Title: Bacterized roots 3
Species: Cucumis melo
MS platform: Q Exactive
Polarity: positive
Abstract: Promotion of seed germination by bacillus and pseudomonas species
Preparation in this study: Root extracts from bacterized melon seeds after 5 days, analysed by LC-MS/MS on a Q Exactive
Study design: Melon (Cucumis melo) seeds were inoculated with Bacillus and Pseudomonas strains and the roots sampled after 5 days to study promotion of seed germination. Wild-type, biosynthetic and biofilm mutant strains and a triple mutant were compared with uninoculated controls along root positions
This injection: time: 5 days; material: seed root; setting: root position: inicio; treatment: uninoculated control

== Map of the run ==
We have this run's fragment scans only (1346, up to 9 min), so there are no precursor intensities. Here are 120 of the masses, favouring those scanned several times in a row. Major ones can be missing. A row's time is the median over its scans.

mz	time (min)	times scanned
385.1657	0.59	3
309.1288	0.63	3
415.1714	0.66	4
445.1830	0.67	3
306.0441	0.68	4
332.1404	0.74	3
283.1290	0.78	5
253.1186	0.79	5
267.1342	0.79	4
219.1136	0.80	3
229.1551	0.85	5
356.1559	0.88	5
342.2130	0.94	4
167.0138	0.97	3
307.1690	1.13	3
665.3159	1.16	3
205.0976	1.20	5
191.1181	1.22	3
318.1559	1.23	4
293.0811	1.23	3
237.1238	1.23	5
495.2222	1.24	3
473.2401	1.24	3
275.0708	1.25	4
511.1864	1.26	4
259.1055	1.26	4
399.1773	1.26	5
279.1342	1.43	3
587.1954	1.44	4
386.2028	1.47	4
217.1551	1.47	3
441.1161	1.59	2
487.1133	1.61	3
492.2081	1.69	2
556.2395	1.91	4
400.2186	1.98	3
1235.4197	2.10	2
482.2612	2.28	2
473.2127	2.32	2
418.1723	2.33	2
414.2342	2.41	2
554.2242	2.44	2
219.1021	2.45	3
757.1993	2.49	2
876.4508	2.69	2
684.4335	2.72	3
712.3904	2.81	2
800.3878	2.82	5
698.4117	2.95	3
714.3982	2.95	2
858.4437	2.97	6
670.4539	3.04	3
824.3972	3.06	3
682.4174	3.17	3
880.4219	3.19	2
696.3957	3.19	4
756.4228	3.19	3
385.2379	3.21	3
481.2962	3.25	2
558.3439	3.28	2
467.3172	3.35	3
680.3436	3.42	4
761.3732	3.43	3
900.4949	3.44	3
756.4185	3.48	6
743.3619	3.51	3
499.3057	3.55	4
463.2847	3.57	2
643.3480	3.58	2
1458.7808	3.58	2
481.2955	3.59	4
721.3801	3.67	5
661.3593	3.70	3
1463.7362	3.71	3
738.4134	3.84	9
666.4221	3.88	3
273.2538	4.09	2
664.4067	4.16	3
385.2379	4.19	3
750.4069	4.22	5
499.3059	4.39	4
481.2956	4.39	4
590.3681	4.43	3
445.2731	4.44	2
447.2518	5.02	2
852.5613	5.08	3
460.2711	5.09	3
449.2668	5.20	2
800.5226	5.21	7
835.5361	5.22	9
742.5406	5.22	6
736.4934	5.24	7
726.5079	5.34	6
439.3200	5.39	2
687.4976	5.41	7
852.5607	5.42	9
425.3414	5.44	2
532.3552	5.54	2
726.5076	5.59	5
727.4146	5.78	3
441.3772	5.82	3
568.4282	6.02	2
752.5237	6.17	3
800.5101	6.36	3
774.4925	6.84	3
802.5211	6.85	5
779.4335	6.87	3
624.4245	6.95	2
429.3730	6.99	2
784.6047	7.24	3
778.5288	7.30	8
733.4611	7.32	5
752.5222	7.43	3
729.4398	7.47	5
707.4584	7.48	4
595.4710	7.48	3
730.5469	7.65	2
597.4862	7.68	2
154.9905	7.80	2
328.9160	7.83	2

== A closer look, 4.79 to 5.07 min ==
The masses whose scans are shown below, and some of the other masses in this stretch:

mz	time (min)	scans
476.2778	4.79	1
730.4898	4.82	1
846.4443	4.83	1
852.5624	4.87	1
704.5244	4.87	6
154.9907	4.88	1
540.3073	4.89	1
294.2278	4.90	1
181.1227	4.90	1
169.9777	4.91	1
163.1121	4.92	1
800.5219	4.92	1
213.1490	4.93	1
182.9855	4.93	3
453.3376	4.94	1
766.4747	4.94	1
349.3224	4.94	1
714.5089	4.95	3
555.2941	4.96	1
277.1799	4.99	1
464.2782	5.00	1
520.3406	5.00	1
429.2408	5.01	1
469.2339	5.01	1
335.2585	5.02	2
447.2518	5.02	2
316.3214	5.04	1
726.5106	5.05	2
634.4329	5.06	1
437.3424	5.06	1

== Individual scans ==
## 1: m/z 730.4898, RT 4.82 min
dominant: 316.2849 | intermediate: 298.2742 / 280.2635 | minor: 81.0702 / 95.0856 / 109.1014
Ranked ion formulas (unconfirmed): C42H68NO9+, score 0.80. If right, neutral C42H67NO9, [M+H]+. If C42H68NO9+: fragment formulas: 316.2849 C18H38NO3+, 298.2742 C18H36NO2+, 280.2635 C18H34NO+.

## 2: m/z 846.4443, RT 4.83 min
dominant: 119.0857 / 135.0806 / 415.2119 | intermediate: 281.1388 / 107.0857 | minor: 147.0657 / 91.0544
Small ions: 135.0806 C9H11O+, 119.0857 C9H11+, 107.0857 C8H11+.

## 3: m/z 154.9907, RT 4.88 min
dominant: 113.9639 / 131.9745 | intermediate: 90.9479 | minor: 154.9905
Reads as inorganic or metal-containing ion. (p = 0.80)

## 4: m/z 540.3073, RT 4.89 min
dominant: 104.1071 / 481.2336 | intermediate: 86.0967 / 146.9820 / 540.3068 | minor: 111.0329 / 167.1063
Ion C26H48NNaO7P+, likely [M+Na]+ of C26H48NO7P; structure open. (p = 0.99). Likely class: Glycerophospholipids.
Peaks:
  540.3068 precursor
  481.2336 C23H39NaO7P+
  146.9820 C2H5NaO4P+
  104.1071 C5H14NO+
  86.0967 C5H12N+

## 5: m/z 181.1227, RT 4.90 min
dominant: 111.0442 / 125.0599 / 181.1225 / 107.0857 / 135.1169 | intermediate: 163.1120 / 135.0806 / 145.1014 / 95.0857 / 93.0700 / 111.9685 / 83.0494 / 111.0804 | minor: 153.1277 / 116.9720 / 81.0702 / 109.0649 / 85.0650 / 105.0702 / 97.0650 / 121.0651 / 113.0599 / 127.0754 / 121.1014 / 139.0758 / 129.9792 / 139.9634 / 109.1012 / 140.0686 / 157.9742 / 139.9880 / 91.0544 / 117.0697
The ion is C11H17O2+. (p = 1.00).
Peaks:
  181.1225 precursor
  163.1120 C11H15O+
  153.1277 C10H17O+
  145.1014 C11H13+
  135.1169 C10H15+
  135.0806 C9H11O+
  125.0599 C7H9O2+
  111.0804 C7H11O+
  111.0442 C6H7O2+
  109.0649 C7H9O+
  107.0857 C8H11+
  95.0857 C7H11+
  93.0700 C7H9+
  85.0650 C5H9O+
  83.0494 C5H7O+
  81.0702 C6H9+

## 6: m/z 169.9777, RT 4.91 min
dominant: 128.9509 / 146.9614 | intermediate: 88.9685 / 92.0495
Reads as inorganic or metal-containing ion. (p = 0.80)

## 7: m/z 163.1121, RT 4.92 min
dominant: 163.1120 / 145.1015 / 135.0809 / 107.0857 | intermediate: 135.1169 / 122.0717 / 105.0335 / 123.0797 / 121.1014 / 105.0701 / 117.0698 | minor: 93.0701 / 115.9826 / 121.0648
The ion is C11H15O+. (p = 1.00).
Peaks:
  163.1120 precursor
  145.1015 C11H13+
  135.1169 C10H15+
  135.0809 C9H11O+
  123.0797 C8H11O+
  121.0648 C8H9O+
  117.0698 C9H9+
  107.0857 C8H11+
  105.0701 C8H9+
  105.0335 C7H5O+
  93.0701 C7H9+

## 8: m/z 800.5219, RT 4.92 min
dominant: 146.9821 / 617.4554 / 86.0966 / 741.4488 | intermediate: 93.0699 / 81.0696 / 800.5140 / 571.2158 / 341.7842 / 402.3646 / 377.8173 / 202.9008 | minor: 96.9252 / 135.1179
Ion C44H76NNaO8P+, likely [M+Na]+ of C44H76NO8P; structure open. (p = 0.93). Likely class: Glycerophospholipids.
Peaks:
  800.5140 precursor
  741.4488 C41H67NaO8P+
  146.9821 C2H5NaO4P+
  135.1179 C10H15+
  93.0699 C7H9+
  86.0966 C5H12N+
  81.0696 C6H9+

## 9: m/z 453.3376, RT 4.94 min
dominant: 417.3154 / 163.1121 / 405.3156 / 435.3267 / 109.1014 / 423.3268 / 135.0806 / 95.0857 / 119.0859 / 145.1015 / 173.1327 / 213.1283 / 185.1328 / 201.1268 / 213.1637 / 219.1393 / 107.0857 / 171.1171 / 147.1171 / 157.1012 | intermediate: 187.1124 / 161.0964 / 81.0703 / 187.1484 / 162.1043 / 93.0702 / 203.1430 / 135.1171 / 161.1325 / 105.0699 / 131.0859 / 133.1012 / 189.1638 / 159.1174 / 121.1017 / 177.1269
The ion is C30H45O3+. (p = 1.00). Likely class: Prenol lipids.
Peaks:
  435.3267 C30H43O2+
  423.3268 C29H43O2+
  417.3154 C30H41O+
  405.3156 C29H41O+
  213.1637 C16H21+
  213.1283 C15H17O+
  203.1430 C14H19O+
  201.1268 C14H17O+
  189.1638 C14H21+
  187.1484 C14H19+
  187.1124 C13H15O+
  185.1328 C14H17+
  177.1269 C12H17O+
  173.1327 C13H17+
  171.1171 C13H15+
  163.1121 C11H15O+
  162.1043 C11H14O+•
  161.1325 C12H17+
  161.0964 C11H13O+
  159.1174 C12H15+
  157.1012 C12H13+
  147.1171 C11H15+
  145.1015 C11H13+
  135.1171 C10H15+
  135.0806 C9H11O+
  133.1012 C10H13+
  131.0859 C10H11+
  119.0859 C9H11+
  109.1014 C8H13+
  107.0857 C8H11+
  105.0699 C8H9+
  95.0857 C7H11+
  93.0702 C7H9+
  81.0703 C6H9+

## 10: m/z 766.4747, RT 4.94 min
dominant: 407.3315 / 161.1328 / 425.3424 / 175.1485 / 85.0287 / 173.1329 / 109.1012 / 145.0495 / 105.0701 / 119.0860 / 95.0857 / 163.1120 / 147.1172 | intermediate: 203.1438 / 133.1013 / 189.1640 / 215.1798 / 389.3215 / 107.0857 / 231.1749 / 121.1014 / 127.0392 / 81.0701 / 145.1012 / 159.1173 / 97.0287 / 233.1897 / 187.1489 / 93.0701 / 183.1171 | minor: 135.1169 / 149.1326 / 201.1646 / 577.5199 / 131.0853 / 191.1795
Ion C41H68NO12+, likely [M+NH4]+ of C41H64O12; structure open. (p = 0.86).
Peaks:
  425.3424 C29H45O2+
  407.3315 C29H43O+
  389.3215 C29H41+
  233.1897 C16H25O+
  231.1749 C16H23O+
  215.1798 C16H23+
  203.1438 C14H19O+
  201.1646 C15H21+
  191.1795 C14H23+
  189.1640 C14H21+
  187.1489 C14H19+
  183.1171 C14H15+
  175.1485 C13H19+
  173.1329 C13H17+
  163.1120 C11H15O+
  161.1328 C12H17+
  159.1173 C12H15+
  149.1326 C11H17+
  147.1172 C11H15+
  145.1012 C11H13+
  145.0495 C6H9O4+
  135.1169 C10H15+
  133.1013 C10H13+
  131.0853 C10H11+
  127.0392 C6H7O3+
  119.0860 C9H11+
  109.1012 C8H13+
  107.0857 C8H11+
  105.0701 C8H9+
  97.0287 C5H5O2+
  95.0857 C7H11+
  93.0701 C7H9+
  85.0287 C4H5O2+
  81.0701 C6H9+

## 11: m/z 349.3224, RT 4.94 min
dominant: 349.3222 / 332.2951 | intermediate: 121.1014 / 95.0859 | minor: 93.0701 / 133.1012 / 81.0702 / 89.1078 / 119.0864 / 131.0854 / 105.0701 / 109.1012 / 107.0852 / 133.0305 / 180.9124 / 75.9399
A weak lead: FA 18:3 amide of putrescine, C22H40N2O, [M+H]+. (p = 0.90).
Peaks:
  349.3222 precursor
  332.2951 C22H38NO+
  133.1012 C10H13+
  95.0859 C7H11+
  93.0701 C7H9+
  81.0702 C6H9+

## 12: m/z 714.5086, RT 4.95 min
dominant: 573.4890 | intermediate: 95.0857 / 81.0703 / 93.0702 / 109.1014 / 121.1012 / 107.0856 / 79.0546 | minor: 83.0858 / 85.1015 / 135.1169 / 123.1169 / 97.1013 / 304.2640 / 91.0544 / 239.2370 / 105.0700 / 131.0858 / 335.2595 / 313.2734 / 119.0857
PE 34:3, C39H72NO8P, [M+H]+; phosphatidylethanolamine by its class-specific fragments.
Peaks:
  573.4890 C37H65O4+
  109.1014 C8H13+
  107.0856 C8H11+
  95.0857 C7H11+
  93.0702 C7H9+
  85.1015 C6H13+
  83.0858 C6H11+
  81.0703 C6H9+
  79.0546 C6H7+

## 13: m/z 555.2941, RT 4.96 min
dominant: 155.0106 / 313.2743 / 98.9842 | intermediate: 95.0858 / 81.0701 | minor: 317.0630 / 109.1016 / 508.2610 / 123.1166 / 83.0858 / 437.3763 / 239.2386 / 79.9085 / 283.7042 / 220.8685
Probably LPI 16:0, C25H49O12P, as [M+H-H2O]+. (p = 0.81).
Peaks:
  317.0630 C9H18O10P+
  313.2743 C19H37O3+
  155.0106 C3H8O5P+
  123.1166 C9H15+
  109.1016 C8H13+
  98.9842 H4O4P+
  95.0858 C7H11+
  83.0858 C6H11+
  81.0701 C6H9+

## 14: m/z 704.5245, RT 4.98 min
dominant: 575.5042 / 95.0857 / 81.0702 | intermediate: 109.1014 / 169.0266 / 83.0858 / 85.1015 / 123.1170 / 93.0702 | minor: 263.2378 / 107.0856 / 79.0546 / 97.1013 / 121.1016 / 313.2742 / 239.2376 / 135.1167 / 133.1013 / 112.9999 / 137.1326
The ion is C38H75NO8P+. (p = 1.00). Likely class: Glycerophospholipids.
Peaks:
  575.5042 C37H67O4+
  263.2378 C18H31O+
  169.0266 C4H10O5P+
  123.1170 C9H15+
  109.1014 C8H13+
  95.0857 C7H11+
  93.0702 C7H9+
  85.1015 C6H13+
  83.0858 C6H11+
  81.0702 C6H9+

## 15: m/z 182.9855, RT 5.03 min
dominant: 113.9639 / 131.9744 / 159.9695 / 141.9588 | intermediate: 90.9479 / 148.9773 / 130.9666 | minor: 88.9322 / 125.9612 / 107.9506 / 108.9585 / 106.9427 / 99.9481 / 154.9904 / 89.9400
Reads as inorganic or metal-containing ion. (p = 0.80)

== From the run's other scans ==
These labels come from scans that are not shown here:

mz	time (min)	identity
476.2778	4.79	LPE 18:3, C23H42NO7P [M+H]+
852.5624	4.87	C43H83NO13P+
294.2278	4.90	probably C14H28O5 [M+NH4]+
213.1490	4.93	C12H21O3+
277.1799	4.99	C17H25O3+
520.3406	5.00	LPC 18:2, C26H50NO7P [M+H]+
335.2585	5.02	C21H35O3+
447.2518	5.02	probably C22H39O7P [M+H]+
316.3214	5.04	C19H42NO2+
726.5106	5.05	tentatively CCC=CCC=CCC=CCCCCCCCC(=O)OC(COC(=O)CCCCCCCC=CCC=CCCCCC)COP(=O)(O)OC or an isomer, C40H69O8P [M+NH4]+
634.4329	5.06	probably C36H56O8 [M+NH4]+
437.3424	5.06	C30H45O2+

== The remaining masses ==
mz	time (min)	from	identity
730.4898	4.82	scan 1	unknown
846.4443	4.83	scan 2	unknown
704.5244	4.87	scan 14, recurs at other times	C38H75NO8P+ (perhaps background, or a peak's tail)
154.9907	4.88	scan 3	probably an inorganic or metal-containing ion
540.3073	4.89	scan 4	probably C26H48NO7P [M+Na]+
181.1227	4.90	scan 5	C11H17O2+
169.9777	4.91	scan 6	probably an inorganic or metal-containing ion
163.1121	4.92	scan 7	C11H15O+
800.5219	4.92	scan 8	probably C44H76NO8P [M+Na]+
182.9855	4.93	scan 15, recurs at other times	probably an inorganic or metal-containing ion (perhaps background, or a peak's tail)
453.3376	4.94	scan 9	C30H45O3+
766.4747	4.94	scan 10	probably C41H64O12 [M+NH4]+
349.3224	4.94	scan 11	tentatively FA 18:3 amide of putrescine, C22H40N2O [M+H]+
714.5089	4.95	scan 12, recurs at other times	PE 34:3, C39H72NO8P [M+H]+ (perhaps background, or a peak's tail)
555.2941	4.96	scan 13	likely LPI 16:0, C25H49O12P [M+H-H2O]+
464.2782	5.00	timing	probably [M+NH4]+ of the molecule that gives 447.2518 (C22H39O7P)
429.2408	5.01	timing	probably [M+H-H2O]+ of the molecule that gives 447.2518 (C22H39O7P)
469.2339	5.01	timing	probably [M+Na]+ of the molecule that gives 447.2518 (C22H39O7P)

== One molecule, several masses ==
- At 5.02 min, 4 masses probably come from one molecule, C22H39O7P: 447.2518 [M+H]+, 469.2339 [M+Na]+, 464.2782 [M+NH4]+ and 429.2408 [M+H-H2O]+.